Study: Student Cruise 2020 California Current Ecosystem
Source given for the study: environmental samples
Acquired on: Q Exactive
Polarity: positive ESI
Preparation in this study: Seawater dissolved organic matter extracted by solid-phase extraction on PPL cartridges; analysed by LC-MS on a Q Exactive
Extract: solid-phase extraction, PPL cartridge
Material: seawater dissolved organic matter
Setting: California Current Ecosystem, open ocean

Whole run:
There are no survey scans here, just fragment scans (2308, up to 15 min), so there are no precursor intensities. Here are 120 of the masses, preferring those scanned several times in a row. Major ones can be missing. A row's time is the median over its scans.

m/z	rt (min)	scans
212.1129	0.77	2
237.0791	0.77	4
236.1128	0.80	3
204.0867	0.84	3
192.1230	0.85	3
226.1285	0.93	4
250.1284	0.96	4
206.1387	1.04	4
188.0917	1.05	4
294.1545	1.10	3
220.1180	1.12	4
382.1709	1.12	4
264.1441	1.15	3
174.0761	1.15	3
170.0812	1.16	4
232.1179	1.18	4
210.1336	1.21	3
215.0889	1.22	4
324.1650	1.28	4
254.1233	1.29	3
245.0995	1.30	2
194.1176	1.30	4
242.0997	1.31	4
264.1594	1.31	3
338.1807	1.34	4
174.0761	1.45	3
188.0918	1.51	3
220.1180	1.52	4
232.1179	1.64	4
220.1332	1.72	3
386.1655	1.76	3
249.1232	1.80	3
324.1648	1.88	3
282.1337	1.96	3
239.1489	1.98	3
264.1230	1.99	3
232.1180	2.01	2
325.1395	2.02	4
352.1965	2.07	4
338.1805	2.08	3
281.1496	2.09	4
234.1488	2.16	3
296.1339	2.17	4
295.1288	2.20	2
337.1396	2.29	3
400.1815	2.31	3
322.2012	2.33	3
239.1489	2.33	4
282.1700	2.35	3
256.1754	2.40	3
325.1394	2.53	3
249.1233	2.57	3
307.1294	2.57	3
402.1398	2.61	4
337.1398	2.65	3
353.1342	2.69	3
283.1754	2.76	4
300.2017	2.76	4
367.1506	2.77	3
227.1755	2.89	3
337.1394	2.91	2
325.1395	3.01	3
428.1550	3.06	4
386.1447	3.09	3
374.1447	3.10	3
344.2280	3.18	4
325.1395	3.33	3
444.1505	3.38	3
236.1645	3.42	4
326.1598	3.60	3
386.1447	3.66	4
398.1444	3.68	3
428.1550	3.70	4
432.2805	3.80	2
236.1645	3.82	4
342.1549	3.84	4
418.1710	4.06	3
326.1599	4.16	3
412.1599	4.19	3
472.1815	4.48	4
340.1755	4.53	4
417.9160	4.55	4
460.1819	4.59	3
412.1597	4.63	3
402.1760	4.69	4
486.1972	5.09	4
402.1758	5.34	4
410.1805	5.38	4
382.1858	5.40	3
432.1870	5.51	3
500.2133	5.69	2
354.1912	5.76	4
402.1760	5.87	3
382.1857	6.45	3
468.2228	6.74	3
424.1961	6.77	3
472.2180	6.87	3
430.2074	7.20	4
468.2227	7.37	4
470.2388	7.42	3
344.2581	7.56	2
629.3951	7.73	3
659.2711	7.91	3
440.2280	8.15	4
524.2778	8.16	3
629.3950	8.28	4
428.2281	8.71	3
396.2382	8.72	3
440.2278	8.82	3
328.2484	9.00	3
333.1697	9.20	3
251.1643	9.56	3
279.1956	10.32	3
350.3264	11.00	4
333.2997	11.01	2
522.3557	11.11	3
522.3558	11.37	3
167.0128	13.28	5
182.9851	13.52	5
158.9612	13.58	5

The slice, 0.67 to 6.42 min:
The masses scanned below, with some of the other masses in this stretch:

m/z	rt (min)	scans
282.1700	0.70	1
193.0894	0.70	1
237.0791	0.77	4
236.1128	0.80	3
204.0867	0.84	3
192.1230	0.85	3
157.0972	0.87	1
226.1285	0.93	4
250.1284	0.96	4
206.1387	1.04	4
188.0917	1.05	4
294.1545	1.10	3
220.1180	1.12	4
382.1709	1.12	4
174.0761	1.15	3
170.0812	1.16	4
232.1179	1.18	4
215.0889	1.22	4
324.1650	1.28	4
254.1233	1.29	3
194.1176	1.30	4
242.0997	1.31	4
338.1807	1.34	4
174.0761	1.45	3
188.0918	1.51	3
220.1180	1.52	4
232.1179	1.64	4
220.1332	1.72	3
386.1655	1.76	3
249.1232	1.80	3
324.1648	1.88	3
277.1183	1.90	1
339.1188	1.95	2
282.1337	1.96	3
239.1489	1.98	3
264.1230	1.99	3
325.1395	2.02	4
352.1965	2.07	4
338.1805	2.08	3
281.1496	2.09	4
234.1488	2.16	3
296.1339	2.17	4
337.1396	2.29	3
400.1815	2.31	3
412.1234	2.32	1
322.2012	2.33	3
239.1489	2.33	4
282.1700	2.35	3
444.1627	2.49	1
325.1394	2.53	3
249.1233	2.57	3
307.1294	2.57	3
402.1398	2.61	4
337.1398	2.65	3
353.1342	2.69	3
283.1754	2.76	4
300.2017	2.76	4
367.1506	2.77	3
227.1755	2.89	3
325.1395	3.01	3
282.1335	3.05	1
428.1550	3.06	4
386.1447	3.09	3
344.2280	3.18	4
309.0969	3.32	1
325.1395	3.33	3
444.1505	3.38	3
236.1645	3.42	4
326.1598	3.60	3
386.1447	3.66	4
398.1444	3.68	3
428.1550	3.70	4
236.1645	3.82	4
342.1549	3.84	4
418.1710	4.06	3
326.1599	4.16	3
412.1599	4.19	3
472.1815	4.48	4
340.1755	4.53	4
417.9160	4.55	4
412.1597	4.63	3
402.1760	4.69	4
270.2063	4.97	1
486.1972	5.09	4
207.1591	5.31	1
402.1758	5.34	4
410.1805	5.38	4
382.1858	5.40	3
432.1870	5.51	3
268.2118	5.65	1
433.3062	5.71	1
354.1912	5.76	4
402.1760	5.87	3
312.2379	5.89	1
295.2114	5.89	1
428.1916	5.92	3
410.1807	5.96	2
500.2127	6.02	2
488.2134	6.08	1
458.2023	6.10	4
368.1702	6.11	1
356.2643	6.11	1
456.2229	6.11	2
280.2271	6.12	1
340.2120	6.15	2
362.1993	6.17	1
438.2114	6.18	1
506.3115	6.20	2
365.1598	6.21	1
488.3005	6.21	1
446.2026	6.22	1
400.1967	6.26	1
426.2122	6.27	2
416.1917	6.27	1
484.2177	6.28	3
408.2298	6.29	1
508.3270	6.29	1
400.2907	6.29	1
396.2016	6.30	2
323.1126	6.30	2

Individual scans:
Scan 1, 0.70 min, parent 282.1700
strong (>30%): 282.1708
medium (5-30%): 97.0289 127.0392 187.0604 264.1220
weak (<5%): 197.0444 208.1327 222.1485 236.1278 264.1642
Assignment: Ion formula C15H24NO4+; adduct and structure open.
Annotated peaks: 97.0289 C5H5O2+; 127.0392 C6H7O3+; 282.1708 C15H24NO4+ precursor

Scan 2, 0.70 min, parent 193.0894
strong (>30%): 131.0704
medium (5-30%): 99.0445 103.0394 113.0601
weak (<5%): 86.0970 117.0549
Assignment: C8H17O3S+; most likely C8H17O3S as [M]+. No structure assigned.
Annotated peaks: 99.0445 C5H7O2+; 103.0394 C4H7O3+ (C4H10S lost); 113.0601 C6H9O2+; 131.0704 C6H11O3+ (C2H6S lost)
Ranked candidates for C8H17O3S [M]+: COC(=O)CC(O)CC[S+](C)C (in silico) 14%; not listed 86%

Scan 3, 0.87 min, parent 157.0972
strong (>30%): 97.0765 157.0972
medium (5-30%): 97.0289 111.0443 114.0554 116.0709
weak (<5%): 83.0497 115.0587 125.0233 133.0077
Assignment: C7H13N2O2+; most likely C7H12N2O2 as [M+H]+. No structure assigned.
Annotated peaks: 83.0497 C5H7O+ (C2H6N2O lost); 97.0289 C5H5O2+ (C2H8N2 lost); 97.0765 C5H9N2+ (C2H4O2 lost); 111.0443 C6H7O2+ (CH6N2 lost); 114.0554 C5H8NO2+ (C2H5N lost); 116.0709 C5H10NO2+ (C2H3N lost); 157.0972 C7H13N2O2+ precursor

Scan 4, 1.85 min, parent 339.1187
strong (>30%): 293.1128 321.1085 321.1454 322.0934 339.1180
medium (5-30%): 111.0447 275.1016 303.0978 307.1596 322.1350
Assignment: Ion formula C15H19N2O7+; adduct and structure open.
Annotated peaks: 111.0447 C6H7O2+; 275.1016 C11H17NO7+•; 303.0978 C15H15N2O5+ (2 H2O lost); 321.1085 C15H17N2O6+ (H2O lost); 322.0934 C15H16NO7+ (NH3 lost); 339.1180 C15H19N2O7+ precursor

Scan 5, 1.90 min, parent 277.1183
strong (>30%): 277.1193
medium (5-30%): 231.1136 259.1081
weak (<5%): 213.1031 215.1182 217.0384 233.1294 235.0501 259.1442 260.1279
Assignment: Ion formula C14H17N2O4+; adduct and structure open.
Annotated peaks: 213.1031 C13H13N2O+ (CH2O2 + H2O lost); 215.1182 C13H15N2O+ (CH2O3 lost); 217.0384 C11H7NO4+•; 231.1136 C13H15N2O2+ (CH2O2 lost); 233.1294 C13H17N2O2+ (CO2 lost); 259.1081 C14H15N2O3+ (H2O lost); 277.1193 C14H17N2O4+ precursor

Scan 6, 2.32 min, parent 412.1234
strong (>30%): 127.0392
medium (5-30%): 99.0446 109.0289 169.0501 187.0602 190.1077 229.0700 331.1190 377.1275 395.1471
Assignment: C18H22NO10+; most likely C18H21NO10 as [M+H]+. No structure assigned.
Annotated peaks: 99.0446 C5H7O2+; 109.0289 C6H5O2+; 127.0392 C6H7O3+; 169.0501 C8H9O4+; 187.0602 C8H11O5+; 190.1077 C8H16NO4+

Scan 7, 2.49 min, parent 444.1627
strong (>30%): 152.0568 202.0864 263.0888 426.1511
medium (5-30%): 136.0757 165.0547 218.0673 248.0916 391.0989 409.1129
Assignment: C19H22N7O6+; most likely C19H21N7O6 as [M+H]+. No structure assigned. Likely class: Carboxylic acids and derivatives.
Annotated peaks: 136.0757 C8H10NO+; 165.0547 C9H9O3+; 202.0864 C12H12NO2+; 263.0888 C10H11N6O3+

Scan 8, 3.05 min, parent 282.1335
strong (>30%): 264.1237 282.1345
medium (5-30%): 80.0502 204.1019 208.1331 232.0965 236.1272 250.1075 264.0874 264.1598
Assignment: C14H20NO5+; most likely C14H19NO5 as [M+H]+. No structure assigned.
Annotated peaks: 80.0502 C5H6N+; 204.1019 C12H14NO2+ (C2H6O3 lost); 208.1331 C12H18NO2+ (C2H2O3 lost); 250.1075 C13H16NO4+ (CH4O lost); 264.1237 C14H18NO4+ (H2O lost); 282.1345 C14H20NO5+ precursor

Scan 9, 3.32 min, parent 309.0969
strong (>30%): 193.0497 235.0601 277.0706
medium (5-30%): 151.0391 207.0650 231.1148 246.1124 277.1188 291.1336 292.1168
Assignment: C15H17O7+; most likely C15H16O7 as [M+H]+. No structure assigned.
Annotated peaks: 151.0391 C8H7O3+; 193.0497 C10H9O4+; 207.0650 C11H11O4+; 235.0601 C12H11O5+ (C3H6O2 lost); 277.0706 C14H13O6+ (CH4O lost)

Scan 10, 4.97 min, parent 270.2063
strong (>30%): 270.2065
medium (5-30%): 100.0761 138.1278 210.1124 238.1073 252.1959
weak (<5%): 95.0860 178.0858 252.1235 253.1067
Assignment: Ion formula C15H28NO3+; adduct and structure open.
Annotated peaks: 95.0860 C7H11+; 100.0761 C5H10NO+; 138.1278 C9H16N+; 252.1959 C15H26NO2+ (H2O lost); 270.2065 C15H28NO3+ precursor

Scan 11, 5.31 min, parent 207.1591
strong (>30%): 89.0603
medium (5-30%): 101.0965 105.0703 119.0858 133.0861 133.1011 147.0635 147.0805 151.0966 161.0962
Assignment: [M+H]+ of C10H22O4; a weak lead is Triethylene glycol monobutyl ether, CCCCOCCOCCOCCO or something close to it.
Annotated peaks: 89.0603 C4H9O2+; 101.0965 C6H13O+; 105.0703 C8H9+; 119.0858 C9H11+; 133.0861 C6H13O3+ (C4H10O lost); 151.0966 C6H15O4+ (C4H8 lost)

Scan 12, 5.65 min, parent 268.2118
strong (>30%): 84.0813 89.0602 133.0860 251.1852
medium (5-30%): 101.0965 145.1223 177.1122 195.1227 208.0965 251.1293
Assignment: Ion formula C12H30NO5+; adduct and structure open. Likely class: Organooxygen compounds.
Annotated peaks: 89.0602 C4H9O2+; 101.0965 C6H13O+; 133.0860 C6H13O3+; 145.1223 C8H17O2+; 195.1227 C8H19O5+ (C4H11N lost); 251.1852 C12H27O5+ (NH3 lost)

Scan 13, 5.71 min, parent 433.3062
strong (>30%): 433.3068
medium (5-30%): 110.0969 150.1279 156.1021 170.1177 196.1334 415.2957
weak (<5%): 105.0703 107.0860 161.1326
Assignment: Ion formula C25H41N2O4+; adduct and structure open.
Annotated peaks: 105.0703 C8H9+; 107.0860 C8H11+; 110.0969 C7H12N+; 150.1279 C10H16N+; 156.1021 C8H14NO2+; 161.1326 C12H17+; 170.1177 C9H16NO2+; 196.1334 C11H18NO2+; 415.2957 C25H39N2O3+ (H2O lost); 433.3068 C25H41N2O4+ precursor

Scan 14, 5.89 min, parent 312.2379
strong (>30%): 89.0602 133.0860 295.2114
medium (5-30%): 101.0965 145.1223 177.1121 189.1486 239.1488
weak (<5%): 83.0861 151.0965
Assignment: Likely 2-[2-[2-[2-(2-butoxyethoxy)ethoxy]ethoxy]ethoxy]ethanol, CCCCOCCOCCOCCOCCOCCO (C14H30O6, [M+NH4]+). Likely class: Organooxygen compounds.
Annotated peaks: 83.0861 C6H11+; 89.0602 C4H9O2+ from *CCOCCO; 101.0965 C6H13O+ from *CCOCCCC; 133.0860 C6H13O3+ from *CCOCCOCCO; 145.1223 C8H17O2+ from *CCOCCOCCCC; 239.1488 C10H23O6+ from *OCCOCCOCCOCCOCCO
Ranked candidates for C14H30O6 [M+NH4]+: 2-[2-[2-[2-(2-butoxyethoxy)ethoxy]ethoxy]ethoxy]ethanol, CCCCOCCOCCOCCOCCOCCO 73%; not listed 27%

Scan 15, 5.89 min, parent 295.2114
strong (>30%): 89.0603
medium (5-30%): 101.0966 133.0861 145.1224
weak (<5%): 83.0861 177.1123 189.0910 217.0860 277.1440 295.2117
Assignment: Comes out with scan 14, and the two masses fit one molecule, C14H30O6, as [M+NH4]+ there and [M+H]+ here. So this ion is probably C14H31O6+.
Annotated peaks: 83.0861 C6H11+; 89.0603 C4H9O2+; 101.0966 C6H13O+; 133.0861 C6H13O3+; 145.1224 C8H17O2+; 177.1123 C8H17O4+; 295.2117 C14H31O6+ precursor

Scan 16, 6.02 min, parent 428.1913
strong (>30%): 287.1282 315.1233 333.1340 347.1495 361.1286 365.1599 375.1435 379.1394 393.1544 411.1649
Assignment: C20H30NO9+; most likely C20H26O9 as [M+NH4]+. No structure assigned.
Annotated peaks: 287.1282 C17H19O4+; 315.1233 C18H19O5+; 333.1340 C18H21O6+; 347.1495 C19H23O6+; 361.1286 C19H21O7+; 365.1599 C19H25O7+ (CH5NO2 lost); 379.1394 C19H23O8+

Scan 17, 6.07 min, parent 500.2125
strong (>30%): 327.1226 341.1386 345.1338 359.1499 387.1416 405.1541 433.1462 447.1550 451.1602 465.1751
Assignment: Ion formula C23H34NO11+; adduct and structure open. A better scan would help confirm this.

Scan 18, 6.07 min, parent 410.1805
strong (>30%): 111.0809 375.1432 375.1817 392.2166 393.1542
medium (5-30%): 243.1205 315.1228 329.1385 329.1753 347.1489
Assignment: C20H28NO8+; most likely C20H24O8 as [M+NH4]+. No structure assigned.

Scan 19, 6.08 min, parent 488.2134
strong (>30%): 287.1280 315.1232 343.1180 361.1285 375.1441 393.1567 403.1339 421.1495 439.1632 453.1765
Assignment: Ion formula C22H34NO11+; adduct and structure open.
Annotated peaks: 343.1180 C19H19O6+; 361.1285 C19H21O7+; 375.1441 C20H23O7+; 393.1567 C20H25O8+; 421.1495 C21H25O9+; 453.1765 C22H29O10+ (H2O + NH3 lost)

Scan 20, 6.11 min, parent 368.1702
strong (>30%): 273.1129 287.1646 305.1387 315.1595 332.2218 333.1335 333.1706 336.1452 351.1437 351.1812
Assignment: Ion formula C18H26NO7+; adduct and structure open.
Annotated peaks: 273.1129 C16H17O4+; 305.1387 C17H21O5+ (CH5NO2 lost); 333.1335 C18H21O6+ (H2O + NH3 lost); 336.1452 C17H22NO6+ (CH4O lost)

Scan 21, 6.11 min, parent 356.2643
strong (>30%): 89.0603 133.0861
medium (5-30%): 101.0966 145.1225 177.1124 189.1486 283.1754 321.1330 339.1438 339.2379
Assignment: [M+NH4]+ of C16H34O7; a weak lead is CCCCOCCOCCOCCOCCOCCOCCO or something close to it. Likely class: Organooxygen compounds.
Annotated peaks: 89.0603 C4H9O2+; 101.0966 C6H13O+; 133.0861 C6H13O3+; 145.1225 C8H17O2+; 177.1124 C8H17O4+; 189.1486 C10H21O3+; 283.1754 C12H27O7+ (C4H11N lost); 339.2379 C16H35O7+ (NH3 lost)
Ranked candidates for C16H34O7 [M+NH4]+: CCCCOCCOCCOCCOCCOCCOCCO 35%; CC(C)COCCOCCOCCOCCOCCOCCO 3%; not listed 62%

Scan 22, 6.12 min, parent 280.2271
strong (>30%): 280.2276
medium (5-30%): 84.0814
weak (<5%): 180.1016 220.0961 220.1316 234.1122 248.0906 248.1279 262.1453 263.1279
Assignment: Best ion formula, uncertain: C17H30NO2+.
Annotated peaks: 84.0814 C5H10N+; 180.1016 C10H14NO2+; 280.2276 C17H30NO2+ precursor

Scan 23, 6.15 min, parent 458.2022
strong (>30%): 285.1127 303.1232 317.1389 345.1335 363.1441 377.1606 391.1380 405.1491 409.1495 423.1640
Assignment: C21H32NO10+; most likely C21H28O10 as [M+NH4]+. No structure assigned.
Annotated peaks: 317.1389 C18H21O5+; 345.1335 C19H21O6+; 363.1441 C19H23O7+; 377.1606 C20H25O7+; 409.1495 C20H25O9+

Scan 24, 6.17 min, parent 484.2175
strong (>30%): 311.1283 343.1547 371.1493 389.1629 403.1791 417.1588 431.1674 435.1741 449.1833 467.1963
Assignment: Ion formula C23H34NO10+; adduct and structure open.

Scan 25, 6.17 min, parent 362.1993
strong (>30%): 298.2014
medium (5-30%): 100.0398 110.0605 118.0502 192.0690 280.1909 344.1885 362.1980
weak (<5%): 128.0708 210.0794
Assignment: Ranked ion formulas (unconfirmed): C17H32NO5S+, score 0.51. If right, neutral C17H31NO5S, [M+H]+. If C17H32NO5S+: fragments: 298.2014 C16H28NO4+, 280.1909 C16H26NO3+, 210.0794 C7H16NO4S+, 192.0690 C7H14NO3S+, 128.0708 C6H10NO2+, 118.0502 C4H8NO3+, 110.0605 C6H8NO+, 100.0398 C4H6NO2+.

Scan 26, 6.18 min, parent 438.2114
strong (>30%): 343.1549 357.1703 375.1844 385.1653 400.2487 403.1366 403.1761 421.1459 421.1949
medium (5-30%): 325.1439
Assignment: Ion formula C22H32NO8+; adduct and structure open.
Annotated peaks: 325.1439 C20H21O4+; 343.1549 C20H23O5+; 357.1703 C21H25O5+; 385.1653 C22H25O6+ (2 H2O + NH3 lost); 403.1761 C22H27O7+ (H2O + NH3 lost)

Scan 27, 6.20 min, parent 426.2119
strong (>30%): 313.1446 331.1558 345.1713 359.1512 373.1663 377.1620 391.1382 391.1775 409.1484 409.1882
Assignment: C21H32NO8+; most likely C21H28O8 as [M+NH4]+. No structure assigned.
Annotated peaks: 313.1446 C19H21O4+; 331.1558 C19H23O5+; 345.1713 C20H25O5+; 359.1512 C20H23O6+; 373.1663 C21H25O6+ (2 H2O + NH3 lost); 391.1775 C21H27O7+ (H2O + NH3 lost); 409.1882 C21H29O8+ (NH3 lost)

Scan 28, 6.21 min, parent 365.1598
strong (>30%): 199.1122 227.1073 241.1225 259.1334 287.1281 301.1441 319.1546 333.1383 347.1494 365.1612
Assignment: Ion formula C19H25O7+; adduct and structure open.
Annotated peaks: 199.1122 C14H15O+; 227.1073 C15H15O2+; 241.1225 C16H17O2+; 259.1334 C16H19O3+; 287.1281 C17H19O4+ (C2H6O3 lost); 301.1441 C18H21O4+ (CH2O2 + H2O lost); 319.1546 C18H23O5+ (CH2O2 lost); 347.1494 C19H23O6+ (H2O lost); 365.1612 C19H25O7+ precursor

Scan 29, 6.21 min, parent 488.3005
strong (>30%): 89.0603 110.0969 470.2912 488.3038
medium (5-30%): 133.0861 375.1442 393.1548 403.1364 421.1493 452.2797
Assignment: Ion formula C28H42NO6+; adduct and structure open.
Annotated peaks: 110.0969 C7H12N+; 452.2797 C28H38NO4+ (2 H2O lost); 470.2912 C28H40NO5+ (H2O lost); 488.3038 C28H42NO6+ precursor

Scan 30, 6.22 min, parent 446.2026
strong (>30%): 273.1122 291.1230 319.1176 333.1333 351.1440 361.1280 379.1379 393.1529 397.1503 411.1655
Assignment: C20H32NO10+; most likely C20H28O10 as [M+NH4]+. No structure assigned.
Annotated peaks: 351.1440 C18H23O7+; 397.1503 C19H25O9+; 411.1655 C20H27O9+ (H2O + NH3 lost)

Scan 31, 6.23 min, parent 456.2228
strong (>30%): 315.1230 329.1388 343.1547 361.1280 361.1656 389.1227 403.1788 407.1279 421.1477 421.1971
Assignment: Ion formula C22H34NO9+; adduct and structure open.

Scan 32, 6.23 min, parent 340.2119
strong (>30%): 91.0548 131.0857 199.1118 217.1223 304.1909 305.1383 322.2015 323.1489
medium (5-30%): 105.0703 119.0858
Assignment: Ion formula C18H30NO5+; adduct and structure open.
Annotated peaks: 91.0548 C7H7+; 105.0703 C8H9+; 119.0858 C9H11+; 131.0857 C10H11+; 304.1909 C18H26NO3+ (2 H2O lost); 322.2015 C18H28NO4+ (H2O lost)

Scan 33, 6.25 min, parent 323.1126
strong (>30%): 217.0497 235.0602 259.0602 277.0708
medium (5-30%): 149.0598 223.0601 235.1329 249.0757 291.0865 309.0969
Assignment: C16H19O7+; most likely C16H18O7 as [M+H]+. No structure assigned.
Annotated peaks: 149.0598 C9H9O2+; 217.0497 C12H9O4+; 223.0601 C11H11O5+; 235.0602 C12H11O5+ (C4H8O2 lost); 235.1329 C14H19O3+ (C2O4 lost); 249.0757 C13H13O5+ (C3H6O2 lost); 259.0602 C14H11O5+; 277.0708 C14H13O6+ (C2H6O lost); 291.0865 C15H15O6+ (CH4O lost)

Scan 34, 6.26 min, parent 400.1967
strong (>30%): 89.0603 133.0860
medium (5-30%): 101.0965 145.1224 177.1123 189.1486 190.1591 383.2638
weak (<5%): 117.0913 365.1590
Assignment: C19H30NO8+; most likely C19H26O8 as [M+NH4]+. No structure assigned.
Annotated peaks: 89.0603 C4H9O2+; 101.0965 C6H13O+; 117.0913 C6H13O2+; 133.0860 C6H13O3+; 145.1224 C8H17O2+; 177.1123 C8H17O4+; 189.1486 C10H21O3+; 190.1591 C13H20N+

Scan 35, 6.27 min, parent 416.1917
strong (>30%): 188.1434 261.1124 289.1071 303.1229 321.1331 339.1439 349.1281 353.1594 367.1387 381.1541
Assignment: Ion formula C19H30NO9+; adduct and structure open.

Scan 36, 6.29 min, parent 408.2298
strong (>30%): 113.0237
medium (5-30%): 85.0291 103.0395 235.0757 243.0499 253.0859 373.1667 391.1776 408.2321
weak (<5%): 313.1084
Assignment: Ranked ion formulas (unconfirmed): C22H35NO4P+, score 0.24. Low-mass fragments fit 113.0237 C5H5O3+, 103.0395 C4H7O3+, 85.0291 C4H5O2+.

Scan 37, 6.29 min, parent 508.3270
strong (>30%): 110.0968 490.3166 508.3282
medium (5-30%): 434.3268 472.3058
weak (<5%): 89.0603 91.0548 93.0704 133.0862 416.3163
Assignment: Ion formula C28H46NO7+; adduct and structure open.
Annotated peaks: 93.0704 C7H9+; 110.0968 C7H12N+; 416.3163 C26H42NO3+ (C2H4O4 lost); 434.3268 C26H44NO4+ (C2H2O3 lost); 490.3166 C28H44NO6+ (H2O lost); 508.3282 C28H46NO7+ precursor

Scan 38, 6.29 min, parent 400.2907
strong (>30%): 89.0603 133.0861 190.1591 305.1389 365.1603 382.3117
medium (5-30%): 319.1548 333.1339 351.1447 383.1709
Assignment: Best ion formula, uncertain: C18H42NO8+. The call may need more than this one scan.

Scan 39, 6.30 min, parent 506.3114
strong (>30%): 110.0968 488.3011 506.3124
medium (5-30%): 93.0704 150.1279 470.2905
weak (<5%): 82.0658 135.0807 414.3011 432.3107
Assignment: Best ion formula, uncertain: C28H44NO7+.
Annotated peaks: 93.0704 C7H9+; 110.0968 C7H12N+; 150.1279 C10H16N+; 470.2905 C28H40NO5+ (2 H2O lost); 488.3011 C28H42NO6+ (H2O lost); 506.3124 C28H44NO7+ precursor

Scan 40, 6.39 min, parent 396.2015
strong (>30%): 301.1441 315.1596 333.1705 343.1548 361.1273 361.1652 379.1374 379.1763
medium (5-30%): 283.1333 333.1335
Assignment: C20H30NO7+; most likely C20H26O7 as [M+NH4]+. No structure assigned.
Annotated peaks: 283.1333 C18H19O3+; 301.1441 C18H21O4+; 315.1596 C19H23O4+; 333.1335 C18H21O6+; 333.1705 C19H25O5+ (CH5NO2 lost); 343.1548 C20H23O5+ (2 H2O + NH3 lost); 361.1652 C20H25O6+ (H2O + NH3 lost); 379.1763 C20H27O7+ (NH3 lost)

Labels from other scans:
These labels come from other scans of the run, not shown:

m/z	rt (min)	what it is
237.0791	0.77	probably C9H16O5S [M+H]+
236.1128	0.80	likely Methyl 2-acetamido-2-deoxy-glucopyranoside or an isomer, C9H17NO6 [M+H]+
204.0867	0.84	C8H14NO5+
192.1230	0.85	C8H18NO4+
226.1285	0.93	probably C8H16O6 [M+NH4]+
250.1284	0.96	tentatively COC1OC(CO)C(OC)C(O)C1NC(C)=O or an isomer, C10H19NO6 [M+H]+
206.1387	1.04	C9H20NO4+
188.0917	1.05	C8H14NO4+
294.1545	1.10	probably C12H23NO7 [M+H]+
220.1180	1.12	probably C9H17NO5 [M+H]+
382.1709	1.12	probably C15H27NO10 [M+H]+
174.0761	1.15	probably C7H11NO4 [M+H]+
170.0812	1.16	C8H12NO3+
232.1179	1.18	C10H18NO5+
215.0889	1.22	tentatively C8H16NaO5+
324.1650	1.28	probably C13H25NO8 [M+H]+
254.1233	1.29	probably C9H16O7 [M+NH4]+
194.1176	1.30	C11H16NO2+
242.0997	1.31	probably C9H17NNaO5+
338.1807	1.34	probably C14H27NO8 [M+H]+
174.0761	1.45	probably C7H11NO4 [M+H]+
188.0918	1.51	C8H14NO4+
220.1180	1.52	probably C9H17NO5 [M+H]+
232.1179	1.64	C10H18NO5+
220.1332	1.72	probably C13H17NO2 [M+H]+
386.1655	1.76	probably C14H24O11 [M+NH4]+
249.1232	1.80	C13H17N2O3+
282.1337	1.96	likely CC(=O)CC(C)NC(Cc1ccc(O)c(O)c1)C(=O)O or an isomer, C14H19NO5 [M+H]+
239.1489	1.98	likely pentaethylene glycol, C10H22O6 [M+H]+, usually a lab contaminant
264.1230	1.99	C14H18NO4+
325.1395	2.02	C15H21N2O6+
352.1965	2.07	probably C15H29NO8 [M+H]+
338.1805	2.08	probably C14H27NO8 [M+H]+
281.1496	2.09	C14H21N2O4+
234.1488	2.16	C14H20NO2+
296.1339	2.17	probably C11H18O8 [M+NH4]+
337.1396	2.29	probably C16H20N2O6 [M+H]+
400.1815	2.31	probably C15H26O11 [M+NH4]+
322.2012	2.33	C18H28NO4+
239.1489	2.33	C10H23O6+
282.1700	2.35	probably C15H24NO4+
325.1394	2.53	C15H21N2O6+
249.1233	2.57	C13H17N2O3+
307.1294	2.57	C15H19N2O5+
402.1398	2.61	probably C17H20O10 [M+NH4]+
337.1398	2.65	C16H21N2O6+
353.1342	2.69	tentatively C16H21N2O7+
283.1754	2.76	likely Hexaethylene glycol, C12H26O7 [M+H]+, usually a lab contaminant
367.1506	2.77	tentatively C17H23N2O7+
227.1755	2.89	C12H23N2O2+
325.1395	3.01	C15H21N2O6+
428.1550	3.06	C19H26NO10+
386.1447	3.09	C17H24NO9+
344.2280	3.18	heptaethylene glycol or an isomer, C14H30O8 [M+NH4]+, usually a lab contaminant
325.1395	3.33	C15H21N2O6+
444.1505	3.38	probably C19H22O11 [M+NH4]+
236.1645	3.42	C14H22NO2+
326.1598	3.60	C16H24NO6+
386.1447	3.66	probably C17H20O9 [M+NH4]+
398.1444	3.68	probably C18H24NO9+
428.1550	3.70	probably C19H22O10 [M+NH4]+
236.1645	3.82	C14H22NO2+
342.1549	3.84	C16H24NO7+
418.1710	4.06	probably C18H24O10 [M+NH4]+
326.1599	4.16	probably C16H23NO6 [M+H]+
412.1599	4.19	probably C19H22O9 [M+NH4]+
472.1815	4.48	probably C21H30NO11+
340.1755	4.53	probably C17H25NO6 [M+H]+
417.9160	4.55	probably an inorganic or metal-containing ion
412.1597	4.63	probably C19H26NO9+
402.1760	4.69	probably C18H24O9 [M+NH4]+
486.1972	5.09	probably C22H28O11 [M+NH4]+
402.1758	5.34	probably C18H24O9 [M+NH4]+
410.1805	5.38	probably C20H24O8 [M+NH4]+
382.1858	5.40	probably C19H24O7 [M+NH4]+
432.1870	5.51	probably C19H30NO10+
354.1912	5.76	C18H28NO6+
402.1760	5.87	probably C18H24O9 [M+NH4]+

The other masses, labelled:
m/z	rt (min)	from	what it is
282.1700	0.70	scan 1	C15H24NO4+
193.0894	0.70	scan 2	probably C8H17O3S [M]+
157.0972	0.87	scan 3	probably C7H12N2O2 [M+H]+
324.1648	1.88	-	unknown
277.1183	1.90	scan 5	C14H17N2O4+
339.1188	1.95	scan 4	C15H19N2O7+
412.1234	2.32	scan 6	probably C18H21NO10 [M+H]+
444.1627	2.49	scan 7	probably C19H21N7O6 [M+H]+
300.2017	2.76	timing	probably [M+NH4]+ of the molecule that gives 283.1754 (likely Hexaethylene glycol), usually a lab contaminant
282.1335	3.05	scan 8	probably C14H19NO5 [M+H]+
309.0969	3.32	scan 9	probably C15H16O7 [M+H]+
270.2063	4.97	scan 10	C15H28NO3+
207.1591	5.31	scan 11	tentatively Triethylene glycol monobutyl ether or an isomer, C10H22O4 [M+H]+, usually a lab contaminant
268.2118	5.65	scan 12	C12H30NO5+, in a PEG-type series, so probably a contaminant
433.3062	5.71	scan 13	C25H41N2O4+
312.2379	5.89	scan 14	likely 2-[2-[2-[2-(2-butoxyethoxy)ethoxy]ethoxy]ethoxy]ethanol, C14H30O6 [M+NH4]+, usually a lab contaminant
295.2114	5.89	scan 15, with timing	probably [M+H]+ of the molecule that gives 312.2379 (C14H30O6), usually a lab contaminant
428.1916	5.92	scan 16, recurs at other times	probably C20H26O9 [M+NH4]+ (perhaps background, or a peak's tail)
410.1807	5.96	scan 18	probably C20H24O8 [M+NH4]+
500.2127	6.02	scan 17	probably C23H34NO11+
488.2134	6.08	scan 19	C22H34NO11+
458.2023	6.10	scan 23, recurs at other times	probably C21H28O10 [M+NH4]+ (perhaps background, or a peak's tail)
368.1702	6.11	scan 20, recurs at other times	C18H26NO7+ (perhaps background, or a peak's tail)
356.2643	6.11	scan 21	tentatively CCCCOCCOCCOCCOCCOCCOCCO or an isomer, C16H34O7 [M+NH4]+, usually a lab contaminant
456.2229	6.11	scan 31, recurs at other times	probably C22H34NO9+ (perhaps background, or a peak's tail)
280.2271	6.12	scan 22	tentatively C17H30NO2+
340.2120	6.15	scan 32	C18H30NO5+
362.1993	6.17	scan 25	unknown
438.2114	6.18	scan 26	C22H32NO8+
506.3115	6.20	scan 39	tentatively C28H44NO7+
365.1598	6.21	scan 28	C19H25O7+
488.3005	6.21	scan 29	C28H42NO6+
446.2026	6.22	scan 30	probably C20H28O10 [M+NH4]+
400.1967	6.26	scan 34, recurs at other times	probably C19H26O8 [M+NH4]+ (perhaps background, or a peak's tail)
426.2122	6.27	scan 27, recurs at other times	probably C21H28O8 [M+NH4]+ (perhaps background, or a peak's tail)
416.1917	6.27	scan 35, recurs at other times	probably C19H30NO9+ (perhaps background, or a peak's tail)
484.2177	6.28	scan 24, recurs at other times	probably C23H34NO10+ (perhaps background, or a peak's tail)
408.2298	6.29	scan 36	unknown
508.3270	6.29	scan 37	C28H46NO7+
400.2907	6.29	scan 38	tentatively C18H42NO8+, in a PEG-type series, so probably a contaminant
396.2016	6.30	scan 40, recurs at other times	probably C20H26O7 [M+NH4]+ (perhaps background, or a peak's tail)
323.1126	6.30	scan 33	probably C16H18O7 [M+H]+

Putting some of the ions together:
- At 2.76 min, 2 masses probably come from one molecule, likely Hexaethylene glycol (C12H26O7), usually a lab contaminant: 283.1754 [M+H]+ and 300.2017 [M+NH4]+.
- At 5.89 min, 2 masses probably come from one molecule, likely 2-[2-[2-[2-(2-butoxyethoxy)ethoxy]ethoxy]ethoxy]ethanol (C14H30O6), usually a lab contaminant: 312.2379 [M+NH4]+ and 295.2114 [M+H]+.